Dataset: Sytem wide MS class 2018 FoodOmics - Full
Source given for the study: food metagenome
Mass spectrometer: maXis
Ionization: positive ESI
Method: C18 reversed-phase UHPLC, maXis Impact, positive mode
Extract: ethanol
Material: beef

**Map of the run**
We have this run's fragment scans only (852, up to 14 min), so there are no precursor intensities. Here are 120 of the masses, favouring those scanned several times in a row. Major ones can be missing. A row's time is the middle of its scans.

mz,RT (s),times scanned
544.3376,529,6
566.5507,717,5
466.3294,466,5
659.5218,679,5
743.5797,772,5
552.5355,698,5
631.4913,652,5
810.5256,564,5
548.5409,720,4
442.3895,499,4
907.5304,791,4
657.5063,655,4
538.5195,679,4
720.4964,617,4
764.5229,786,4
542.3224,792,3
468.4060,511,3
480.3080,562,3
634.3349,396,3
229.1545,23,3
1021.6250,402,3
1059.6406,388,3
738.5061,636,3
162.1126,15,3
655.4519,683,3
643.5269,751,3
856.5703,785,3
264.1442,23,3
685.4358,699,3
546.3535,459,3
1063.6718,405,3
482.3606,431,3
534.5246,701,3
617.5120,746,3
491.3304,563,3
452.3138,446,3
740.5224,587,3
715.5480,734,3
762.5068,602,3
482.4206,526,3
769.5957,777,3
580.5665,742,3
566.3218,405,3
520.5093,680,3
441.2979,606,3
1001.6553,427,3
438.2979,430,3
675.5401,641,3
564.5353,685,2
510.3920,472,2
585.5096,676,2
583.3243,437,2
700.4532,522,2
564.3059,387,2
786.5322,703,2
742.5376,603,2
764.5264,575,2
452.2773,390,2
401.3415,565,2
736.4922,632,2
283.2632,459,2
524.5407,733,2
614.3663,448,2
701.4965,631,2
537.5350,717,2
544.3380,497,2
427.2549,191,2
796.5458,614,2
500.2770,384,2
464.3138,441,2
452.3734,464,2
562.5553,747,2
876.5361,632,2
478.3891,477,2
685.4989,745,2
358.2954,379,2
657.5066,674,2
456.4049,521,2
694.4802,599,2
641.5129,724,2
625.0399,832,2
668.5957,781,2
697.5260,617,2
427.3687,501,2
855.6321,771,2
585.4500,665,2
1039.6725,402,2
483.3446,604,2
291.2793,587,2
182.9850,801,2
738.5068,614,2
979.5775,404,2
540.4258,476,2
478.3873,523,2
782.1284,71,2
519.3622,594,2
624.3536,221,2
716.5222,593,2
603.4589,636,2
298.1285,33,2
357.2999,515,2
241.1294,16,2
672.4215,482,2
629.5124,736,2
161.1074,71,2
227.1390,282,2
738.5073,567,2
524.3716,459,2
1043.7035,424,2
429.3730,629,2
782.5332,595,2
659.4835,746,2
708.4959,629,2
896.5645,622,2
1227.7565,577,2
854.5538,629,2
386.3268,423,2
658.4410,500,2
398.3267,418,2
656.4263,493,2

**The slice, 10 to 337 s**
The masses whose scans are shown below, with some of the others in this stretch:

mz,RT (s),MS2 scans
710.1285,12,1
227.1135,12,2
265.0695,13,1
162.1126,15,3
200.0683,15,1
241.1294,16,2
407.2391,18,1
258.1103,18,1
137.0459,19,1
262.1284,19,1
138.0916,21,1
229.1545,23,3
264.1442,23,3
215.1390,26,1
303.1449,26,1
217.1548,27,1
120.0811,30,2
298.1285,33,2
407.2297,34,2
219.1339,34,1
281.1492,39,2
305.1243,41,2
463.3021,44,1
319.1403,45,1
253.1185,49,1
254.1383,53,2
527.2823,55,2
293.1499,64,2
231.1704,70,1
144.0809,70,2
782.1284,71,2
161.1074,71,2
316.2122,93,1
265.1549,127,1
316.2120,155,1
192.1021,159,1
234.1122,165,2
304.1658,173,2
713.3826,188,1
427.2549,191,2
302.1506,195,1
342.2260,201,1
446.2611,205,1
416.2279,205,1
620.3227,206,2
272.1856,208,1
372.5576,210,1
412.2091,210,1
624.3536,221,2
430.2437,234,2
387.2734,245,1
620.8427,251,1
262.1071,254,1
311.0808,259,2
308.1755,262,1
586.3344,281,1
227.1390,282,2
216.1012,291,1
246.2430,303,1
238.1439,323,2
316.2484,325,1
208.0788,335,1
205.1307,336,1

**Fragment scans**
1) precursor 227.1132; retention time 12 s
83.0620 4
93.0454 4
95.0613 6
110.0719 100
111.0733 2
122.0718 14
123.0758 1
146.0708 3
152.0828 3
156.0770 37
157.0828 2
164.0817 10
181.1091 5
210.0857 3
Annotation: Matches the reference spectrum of Carnosine. Formula C9H14N4O3, ion [M+H]+, structure NCCC(O)=NC(Cc1cnc[nH]1)C(=O)O. Stereochemistry is not determined.
Assigned peaks: 181.1091: C8H13N4O+ loss of CH2O2; 164.0817: C8H10N3O+ loss of CH5NO2; 156.0770: C6H10N3O2+ loss of C3H5NO; 152.0828: C7H10N3O+ loss of C2H5NO2; 146.0708: C8H8N3+; 122.0718: C6H8N3+; 110.0719: C5H8N3+ histidine immonium; 95.0613: C5H7N2+; 93.0454: C5H5N2+

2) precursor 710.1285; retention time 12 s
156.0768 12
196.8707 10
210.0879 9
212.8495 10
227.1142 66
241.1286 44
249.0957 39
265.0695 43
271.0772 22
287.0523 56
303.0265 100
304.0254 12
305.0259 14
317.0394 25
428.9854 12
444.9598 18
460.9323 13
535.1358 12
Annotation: Low-mass fragments fit 156.0768 C6H10N3O2+.

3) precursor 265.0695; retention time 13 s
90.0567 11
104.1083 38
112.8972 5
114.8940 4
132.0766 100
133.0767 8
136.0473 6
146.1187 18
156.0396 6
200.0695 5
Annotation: Appears at about the same time as scan 1, and together they fit one molecule, C9H14N4O3, as [M+H]+ there and [M+K]+ here. [M+K]+ of C9H14N4O3, probably Carnosine, NCCC(=O)NC(Cc1cnc[nH]1)C(=O)O. This ion alone may not settle the call. (p = 0.78).
Assigned peaks: 133.0767: C8H9N2+; 132.0766: C4H10N3O2+

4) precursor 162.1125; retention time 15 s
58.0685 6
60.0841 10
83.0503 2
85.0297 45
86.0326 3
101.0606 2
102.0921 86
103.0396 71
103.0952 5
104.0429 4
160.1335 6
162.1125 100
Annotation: Ion formula C7H16NO3+; adduct and structure open. A better scan would help confirm this. (p = 0.98).
Assigned peaks: 162.1125: C7H16NO3+ precursor; 103.0396: C4H7O3+ loss of C3H9N; 102.0921: C5H12NO+ loss of C2H4O2

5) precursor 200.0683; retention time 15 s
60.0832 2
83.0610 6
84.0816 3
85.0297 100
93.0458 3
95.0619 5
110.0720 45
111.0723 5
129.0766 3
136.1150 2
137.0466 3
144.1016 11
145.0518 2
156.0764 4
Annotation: Likely formula C7H15NO3 ([M+K]+, ion C7H15KNO3+). This ion alone may not settle the call. (p = 0.79).
Assigned peaks: 144.1016: C7H14NO2+ loss of HKO; 85.0297: C4H5O2+

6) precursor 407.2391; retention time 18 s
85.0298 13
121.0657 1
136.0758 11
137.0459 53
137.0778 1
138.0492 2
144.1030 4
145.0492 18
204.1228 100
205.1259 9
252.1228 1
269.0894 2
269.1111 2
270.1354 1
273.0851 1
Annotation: Possibly a dimer of the ion at 204.1228. Low-mass fragments fit 137.0459 C5H5N4O+, 136.0758 C8H10NO+.

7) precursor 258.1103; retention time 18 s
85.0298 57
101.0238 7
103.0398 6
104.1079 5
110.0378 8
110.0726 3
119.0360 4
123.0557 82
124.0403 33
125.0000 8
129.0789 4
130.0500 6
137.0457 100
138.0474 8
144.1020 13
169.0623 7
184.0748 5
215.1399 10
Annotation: Ion formula C8H21NO6P+; adduct and structure open.

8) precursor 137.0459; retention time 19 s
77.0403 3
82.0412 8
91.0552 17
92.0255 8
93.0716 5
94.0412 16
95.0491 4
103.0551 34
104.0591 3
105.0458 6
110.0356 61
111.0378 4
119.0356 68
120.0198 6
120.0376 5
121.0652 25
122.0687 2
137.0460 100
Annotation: [M+H]+ of C5H4N4O, probably Hypoxanthine, Oc1ncnc2nc[nH]c12. (p = 0.82).
Assigned peaks: 137.0460: C5H5N4O+ precursor; 119.0356: C5H3N4+ loss of H2O; 110.0356: C4H4N3O+ loss of HCN; 94.0412: C4H4N3+ loss of HNCO; 92.0255: C4H2N3+ loss of CH3NO; 82.0412: C3H4N3+ loss of C2HNO
Chance of each structure for C5H4N4O [M+H]+: Hypoxanthine, Oc1ncnc2nc[nH]c12, p=82%; Allopurinol, Oc1ncnc2n[nH]cc12, p=5%; something else, p=13%

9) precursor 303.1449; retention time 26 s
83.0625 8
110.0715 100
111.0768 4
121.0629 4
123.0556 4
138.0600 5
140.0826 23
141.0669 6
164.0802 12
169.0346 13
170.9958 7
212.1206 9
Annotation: Low-mass fragments fit 140.0826 C6H10N3O+, 110.0715 C5H8N3+. Possible markers: 110.0715 (histidine immonium). Ranked ion formulas (unconfirmed): C15H19N4O3+, score 0.11.

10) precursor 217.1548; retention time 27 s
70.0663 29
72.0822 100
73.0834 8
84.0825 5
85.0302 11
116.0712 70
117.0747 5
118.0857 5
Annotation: Ion formula C10H21N2O3+; adduct and structure open. A better scan would help confirm this.

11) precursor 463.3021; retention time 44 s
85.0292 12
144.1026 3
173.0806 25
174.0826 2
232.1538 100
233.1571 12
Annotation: Best ion formula, uncertain: C22H43N2O8+. This ion alone may not settle the call.

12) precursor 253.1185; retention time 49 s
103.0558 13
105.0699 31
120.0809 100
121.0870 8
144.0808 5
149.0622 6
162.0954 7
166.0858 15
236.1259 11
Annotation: [M+H]+ of C12H16N2O4; a weak lead is Ser-phe, NC(CO)C(=O)NC(Cc1ccccc1)C(=O)O or something close to it. (p = 0.65).
Assigned peaks: 144.0808: C10H10N+; 120.0809: C8H10N+; 105.0699: C8H9+

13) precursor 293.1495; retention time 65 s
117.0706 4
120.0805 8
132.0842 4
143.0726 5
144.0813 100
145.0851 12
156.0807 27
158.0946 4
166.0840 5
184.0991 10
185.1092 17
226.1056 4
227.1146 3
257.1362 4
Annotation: Likely formula C15H20N2O4 ([M+H]+, ion C15H21N2O4+). A better scan would help confirm this. (p = 0.90).
Assigned peaks: 156.0807: C11H10N+; 144.0813: C10H10N+; 120.0805: C8H10N+
Chance of each structure for C15H20N2O4 [M+H]+: NC(CCCCNC(=O)C=Cc1ccc(O)cc1)C(=O)O (in silico), p=13%; something else, p=87%

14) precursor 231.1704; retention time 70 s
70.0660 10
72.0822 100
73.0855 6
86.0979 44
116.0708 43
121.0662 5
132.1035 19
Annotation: Ion formula C11H23N2O3+; adduct and structure open. A better scan would help confirm this.

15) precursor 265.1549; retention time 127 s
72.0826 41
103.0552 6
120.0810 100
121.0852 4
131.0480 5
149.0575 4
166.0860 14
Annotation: Likely formula C14H20N2O3 ([M+H]+, ion C14H21N2O3+). (p = 1.00).
Assigned peaks: 166.0860: C9H12NO2+ loss of C5H9NO; 120.0810: C8H10N+; 103.0552: C8H7+
Chance of each structure for C14H20N2O3 [M+H]+: Valylphenylalanine, CC(C)C(N)C(=O)NC(Cc1ccccc1)C(=O)O, p=10%; something else, p=90%

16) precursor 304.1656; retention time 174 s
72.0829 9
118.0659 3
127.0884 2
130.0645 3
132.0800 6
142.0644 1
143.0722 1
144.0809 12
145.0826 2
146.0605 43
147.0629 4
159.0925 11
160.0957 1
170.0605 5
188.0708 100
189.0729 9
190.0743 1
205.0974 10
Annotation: [M+H]+ of C16H21N3O3; a weak lead is Val-trp, CC(C)C(N)C(=O)NC(Cc1c[nH]c2ccccc12)C(=O)O or something close to it. (p = 0.63).
Assigned peaks: 205.0974: C11H13N2O2+ loss of C5H9NO; 188.0708: C11H10NO2+; 170.0605: C11H8NO+; 159.0925: C10H11N2+; 146.0605: C9H8NO+; 144.0809: C10H10N+

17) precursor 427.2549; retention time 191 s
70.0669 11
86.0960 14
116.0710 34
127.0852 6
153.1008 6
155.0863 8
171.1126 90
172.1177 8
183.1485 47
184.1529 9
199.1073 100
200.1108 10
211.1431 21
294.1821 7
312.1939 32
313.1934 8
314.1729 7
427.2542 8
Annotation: Low-mass fragments fit 155.0863 C12H11+, 116.0710 C5H10NO2+.

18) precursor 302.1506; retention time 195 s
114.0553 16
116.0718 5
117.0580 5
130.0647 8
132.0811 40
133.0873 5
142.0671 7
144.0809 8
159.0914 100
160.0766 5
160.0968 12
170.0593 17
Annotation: Low-mass fragments fit 144.0809 C10H10N+, 132.0811 C9H10N+, 114.0553 C5H8NO2+.

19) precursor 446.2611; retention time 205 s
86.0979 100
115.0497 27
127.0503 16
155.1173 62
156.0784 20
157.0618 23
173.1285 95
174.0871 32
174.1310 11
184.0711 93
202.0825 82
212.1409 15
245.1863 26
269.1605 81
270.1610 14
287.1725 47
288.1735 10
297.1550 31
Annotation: Low-mass fragments fit 157.0618 C6H9N2O3+, 127.0503 C5H7N2O2+.

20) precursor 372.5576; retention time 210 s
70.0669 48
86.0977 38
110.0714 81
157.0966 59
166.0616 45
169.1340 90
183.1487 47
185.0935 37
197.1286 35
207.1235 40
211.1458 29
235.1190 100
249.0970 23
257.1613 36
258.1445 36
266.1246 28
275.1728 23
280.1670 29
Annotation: Low-mass fragments fit 169.1340 C9H17N2O+, 110.0714 C5H8N3+. Possible markers: 110.0714 (histidine immonium).

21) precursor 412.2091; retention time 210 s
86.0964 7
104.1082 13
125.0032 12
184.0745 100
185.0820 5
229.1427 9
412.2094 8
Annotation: A weak lead: LPC 9:1;O, C17H34NO8P, [M+H]+. (p = 0.51).
Assigned peaks: 412.2094: C17H35NO8P+ precursor; 185.0820: C9H13O4+; 104.1082: C5H14NO+; 86.0964: C5H12N+

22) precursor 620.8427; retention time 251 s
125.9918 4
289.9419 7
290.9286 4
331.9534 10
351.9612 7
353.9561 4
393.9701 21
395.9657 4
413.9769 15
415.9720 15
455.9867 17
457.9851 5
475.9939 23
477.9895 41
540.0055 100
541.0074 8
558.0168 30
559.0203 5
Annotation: Likely inorganic or metal-containing ion. (p = 0.80)

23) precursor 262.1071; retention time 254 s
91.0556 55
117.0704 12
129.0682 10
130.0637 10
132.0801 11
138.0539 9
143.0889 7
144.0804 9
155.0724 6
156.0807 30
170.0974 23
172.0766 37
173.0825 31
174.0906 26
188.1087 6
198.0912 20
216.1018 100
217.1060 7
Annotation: Precursor loses CH2O2 to 216.1018, CH2O2 + H2O to 198.0912. Low-mass fragments fit 173.0825 C9H9N4+, 170.0974 C12H12N+, 117.0704 C9H9+.

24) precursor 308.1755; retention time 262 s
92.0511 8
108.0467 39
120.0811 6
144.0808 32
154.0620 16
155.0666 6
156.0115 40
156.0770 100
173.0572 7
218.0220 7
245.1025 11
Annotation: Low-mass fragments fit 144.0808 C10H10N+, 120.0811 C8H10N+.

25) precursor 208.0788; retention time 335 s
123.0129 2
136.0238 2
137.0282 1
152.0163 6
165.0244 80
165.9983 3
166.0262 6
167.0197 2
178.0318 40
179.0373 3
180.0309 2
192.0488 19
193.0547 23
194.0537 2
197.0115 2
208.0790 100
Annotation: Best ion formula, uncertain: C11H14NOS+. The call may need more than this one scan. (p = 0.82).
Assigned peaks: 208.0790: C11H14NOS+ precursor; 192.0488: C10H10NOS+ loss of CH4; 178.0318: C9H8NOS+ loss of C2H6; 165.0244: C8H7NOS+•; 152.0163: C7H6NOS+ loss of C4H8

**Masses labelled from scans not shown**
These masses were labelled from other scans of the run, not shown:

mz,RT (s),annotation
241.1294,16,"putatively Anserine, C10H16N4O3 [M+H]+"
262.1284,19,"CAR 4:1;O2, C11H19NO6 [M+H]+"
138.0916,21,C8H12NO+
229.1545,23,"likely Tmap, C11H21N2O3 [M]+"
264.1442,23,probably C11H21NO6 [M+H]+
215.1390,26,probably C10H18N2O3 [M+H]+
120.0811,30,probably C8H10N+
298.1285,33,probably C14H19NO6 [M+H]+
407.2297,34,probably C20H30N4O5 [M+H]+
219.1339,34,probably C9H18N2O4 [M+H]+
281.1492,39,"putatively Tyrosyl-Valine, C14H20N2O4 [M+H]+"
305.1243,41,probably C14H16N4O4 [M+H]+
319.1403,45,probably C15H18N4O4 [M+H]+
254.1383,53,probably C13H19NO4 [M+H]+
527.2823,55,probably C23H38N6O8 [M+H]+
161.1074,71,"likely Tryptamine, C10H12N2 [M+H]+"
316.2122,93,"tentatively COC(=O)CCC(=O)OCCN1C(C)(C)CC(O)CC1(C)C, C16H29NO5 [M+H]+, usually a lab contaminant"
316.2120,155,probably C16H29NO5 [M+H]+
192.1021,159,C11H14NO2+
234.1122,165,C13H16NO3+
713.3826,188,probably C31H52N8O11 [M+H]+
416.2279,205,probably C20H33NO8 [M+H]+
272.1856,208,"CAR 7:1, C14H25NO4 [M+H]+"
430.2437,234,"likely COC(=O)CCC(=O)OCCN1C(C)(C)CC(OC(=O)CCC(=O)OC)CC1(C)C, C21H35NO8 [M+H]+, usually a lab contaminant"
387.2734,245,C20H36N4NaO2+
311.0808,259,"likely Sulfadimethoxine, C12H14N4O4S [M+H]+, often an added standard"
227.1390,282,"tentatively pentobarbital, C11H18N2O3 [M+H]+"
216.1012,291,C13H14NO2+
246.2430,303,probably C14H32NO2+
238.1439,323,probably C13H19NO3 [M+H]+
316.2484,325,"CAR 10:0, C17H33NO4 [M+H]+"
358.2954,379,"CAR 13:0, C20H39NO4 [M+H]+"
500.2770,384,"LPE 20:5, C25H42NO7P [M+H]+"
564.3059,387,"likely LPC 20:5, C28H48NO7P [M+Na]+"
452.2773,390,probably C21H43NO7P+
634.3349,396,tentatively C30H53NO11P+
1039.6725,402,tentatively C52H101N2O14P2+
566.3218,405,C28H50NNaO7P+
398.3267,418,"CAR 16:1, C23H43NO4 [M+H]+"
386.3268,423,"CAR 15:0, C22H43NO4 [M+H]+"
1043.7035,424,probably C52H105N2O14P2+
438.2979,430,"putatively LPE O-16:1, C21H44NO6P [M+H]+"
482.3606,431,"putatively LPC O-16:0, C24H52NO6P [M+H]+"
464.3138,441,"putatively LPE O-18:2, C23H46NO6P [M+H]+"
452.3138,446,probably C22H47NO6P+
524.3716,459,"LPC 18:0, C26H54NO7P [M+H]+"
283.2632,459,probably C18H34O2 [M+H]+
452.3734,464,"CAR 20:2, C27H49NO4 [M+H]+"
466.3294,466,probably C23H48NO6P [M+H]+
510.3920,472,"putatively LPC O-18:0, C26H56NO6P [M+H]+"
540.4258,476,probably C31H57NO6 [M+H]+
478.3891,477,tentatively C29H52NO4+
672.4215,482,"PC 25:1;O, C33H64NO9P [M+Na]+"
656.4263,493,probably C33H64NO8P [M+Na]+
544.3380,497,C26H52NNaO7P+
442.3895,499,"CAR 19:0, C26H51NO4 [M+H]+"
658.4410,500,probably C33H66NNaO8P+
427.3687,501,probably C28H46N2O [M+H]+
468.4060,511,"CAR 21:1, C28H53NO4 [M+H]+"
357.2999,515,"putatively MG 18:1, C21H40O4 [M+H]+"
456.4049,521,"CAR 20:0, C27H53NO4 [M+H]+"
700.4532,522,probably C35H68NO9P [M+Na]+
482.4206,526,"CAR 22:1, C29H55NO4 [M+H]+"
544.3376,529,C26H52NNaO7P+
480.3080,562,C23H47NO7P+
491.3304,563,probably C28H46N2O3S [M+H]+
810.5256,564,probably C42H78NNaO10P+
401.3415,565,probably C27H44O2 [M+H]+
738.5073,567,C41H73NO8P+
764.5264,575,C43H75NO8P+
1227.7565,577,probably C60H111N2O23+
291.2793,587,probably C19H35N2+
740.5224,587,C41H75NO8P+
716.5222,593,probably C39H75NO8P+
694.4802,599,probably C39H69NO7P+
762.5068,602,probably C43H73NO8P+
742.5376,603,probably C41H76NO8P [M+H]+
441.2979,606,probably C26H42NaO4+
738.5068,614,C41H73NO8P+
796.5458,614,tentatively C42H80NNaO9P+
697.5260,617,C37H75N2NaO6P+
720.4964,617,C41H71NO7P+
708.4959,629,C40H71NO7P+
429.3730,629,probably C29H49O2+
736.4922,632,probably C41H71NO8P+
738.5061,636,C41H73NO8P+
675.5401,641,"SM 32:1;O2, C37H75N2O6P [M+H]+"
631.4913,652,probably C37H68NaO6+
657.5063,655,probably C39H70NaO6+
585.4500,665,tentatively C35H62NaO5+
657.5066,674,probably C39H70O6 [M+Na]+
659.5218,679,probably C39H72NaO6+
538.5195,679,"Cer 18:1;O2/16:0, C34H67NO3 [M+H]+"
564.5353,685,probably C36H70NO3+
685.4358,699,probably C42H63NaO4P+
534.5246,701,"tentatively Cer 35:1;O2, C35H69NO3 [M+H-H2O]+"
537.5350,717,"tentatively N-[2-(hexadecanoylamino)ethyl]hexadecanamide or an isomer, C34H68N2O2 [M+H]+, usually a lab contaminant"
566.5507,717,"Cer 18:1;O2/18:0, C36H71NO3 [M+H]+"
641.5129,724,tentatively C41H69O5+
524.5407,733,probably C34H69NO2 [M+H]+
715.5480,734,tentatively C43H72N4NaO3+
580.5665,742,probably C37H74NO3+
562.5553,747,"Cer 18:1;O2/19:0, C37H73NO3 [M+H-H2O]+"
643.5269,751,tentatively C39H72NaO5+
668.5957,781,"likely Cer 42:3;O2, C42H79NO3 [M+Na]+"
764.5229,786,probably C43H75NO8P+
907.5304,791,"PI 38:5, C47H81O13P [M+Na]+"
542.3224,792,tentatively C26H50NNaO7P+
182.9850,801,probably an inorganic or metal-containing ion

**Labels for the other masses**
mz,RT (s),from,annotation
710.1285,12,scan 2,unknown
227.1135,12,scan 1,"putatively Carnosine, C9H14N4O3 [M+H]+"
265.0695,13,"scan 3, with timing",probably [M+K]+ of the molecule that gives 227.1135 (putatively Carnosine)
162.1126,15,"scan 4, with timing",probably [M+H]+ of the molecule that gives 200.0683 (C7H15NO3)
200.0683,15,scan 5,probably C7H15NO3 [M+K]+
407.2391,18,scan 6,unknown
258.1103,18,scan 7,probably C8H21NO6P+
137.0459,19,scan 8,"likely Hypoxanthine, C5H4N4O [M+H]+"
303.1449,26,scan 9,unknown
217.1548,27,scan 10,probably C10H21N2O3+
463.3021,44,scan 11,tentatively C22H43N2O8+
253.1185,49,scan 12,"tentatively Ser-phe or an isomer, C12H16N2O4 [M+H]+"
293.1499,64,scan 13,probably C15H20N2O4 [M+H]+
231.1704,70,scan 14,probably C11H23N2O3+
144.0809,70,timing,probably [M+H-NH3]+ of the molecule that gives 161.1074 (likely Tryptamine)
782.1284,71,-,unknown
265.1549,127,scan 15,probably C14H20N2O3 [M+H]+
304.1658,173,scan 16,"tentatively Val-trp or an isomer, C16H21N3O3 [M+H]+"
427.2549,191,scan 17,unknown
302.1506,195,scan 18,unknown
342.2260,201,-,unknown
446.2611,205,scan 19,unknown
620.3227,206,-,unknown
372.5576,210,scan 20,unknown
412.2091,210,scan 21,"tentatively LPC 9:1;O, C17H34NO8P [M+H]+"
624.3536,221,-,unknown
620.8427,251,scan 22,probably an inorganic or metal-containing ion
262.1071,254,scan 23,unknown
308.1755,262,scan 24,unknown
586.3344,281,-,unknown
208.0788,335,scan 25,tentatively C11H14NOS+
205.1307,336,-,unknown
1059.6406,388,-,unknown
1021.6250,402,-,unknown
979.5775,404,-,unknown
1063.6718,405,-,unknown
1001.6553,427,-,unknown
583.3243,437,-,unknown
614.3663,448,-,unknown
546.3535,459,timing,probably [M+Na]+ of the molecule that gives 524.3716 (LPC 18:0)
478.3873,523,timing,probably [M+Na]+ of the molecule that gives 456.4049 (CAR 20:0)
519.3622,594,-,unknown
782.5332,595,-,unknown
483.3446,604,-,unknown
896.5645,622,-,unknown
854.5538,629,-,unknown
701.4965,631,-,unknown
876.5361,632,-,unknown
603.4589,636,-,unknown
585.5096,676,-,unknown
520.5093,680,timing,probably [M+H-H2O]+ of the molecule that gives 538.5195 (Cer 18:1;O2/16:0)
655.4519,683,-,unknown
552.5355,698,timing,probably [M+H]+ of the molecule that gives 534.5246 (tentatively Cer 35:1;O2)
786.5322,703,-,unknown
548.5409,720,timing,probably [M+H-H2O]+ of the molecule that gives 566.5507 (Cer 18:1;O2/18:0)
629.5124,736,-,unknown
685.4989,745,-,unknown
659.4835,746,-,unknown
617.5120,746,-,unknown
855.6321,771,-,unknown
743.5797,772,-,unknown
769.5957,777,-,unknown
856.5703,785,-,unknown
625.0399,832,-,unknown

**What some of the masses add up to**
- At 12 s, 2 masses probably come from one molecule, putatively Carnosine (C9H14N4O3): 227.1135 [M+H]+ and 265.0695 [M+K]+.
- At 15 s, 2 masses probably come from one molecule, C7H15NO3: 200.0683 [M+K]+ and 162.1126 [M+H]+.
- At 71 s, 2 masses probably come from one molecule, likely Tryptamine (C10H12N2): 161.1074 [M+H]+ and 144.0809 [M+H-NH3]+.
- At 459 s, 2 masses probably come from one molecule, LPC 18:0 (C26H54NO7P): 524.3716 [M+H]+ and 546.3535 [M+Na]+.
- At 521 s, 2 masses probably come from one molecule, CAR 20:0 (C27H53NO4): 456.4049 [M+H]+ and 478.3873 [M+Na]+.
- At 679 s, 2 masses probably come from one molecule, Cer 18:1;O2/16:0 (C34H67NO3): 538.5195 [M+H]+ and 520.5093 [M+H-H2O]+.
- At 701 s, 2 masses probably come from one molecule, tentatively Cer 35:1;O2 (C35H69NO3): 534.5246 [M+H-H2O]+ and 552.5355 [M+H]+.
- At 717 s, 2 masses probably come from one molecule, Cer 18:1;O2/18:0 (C36H71NO3): 566.5507 [M+H]+ and 548.5409 [M+H-H2O]+.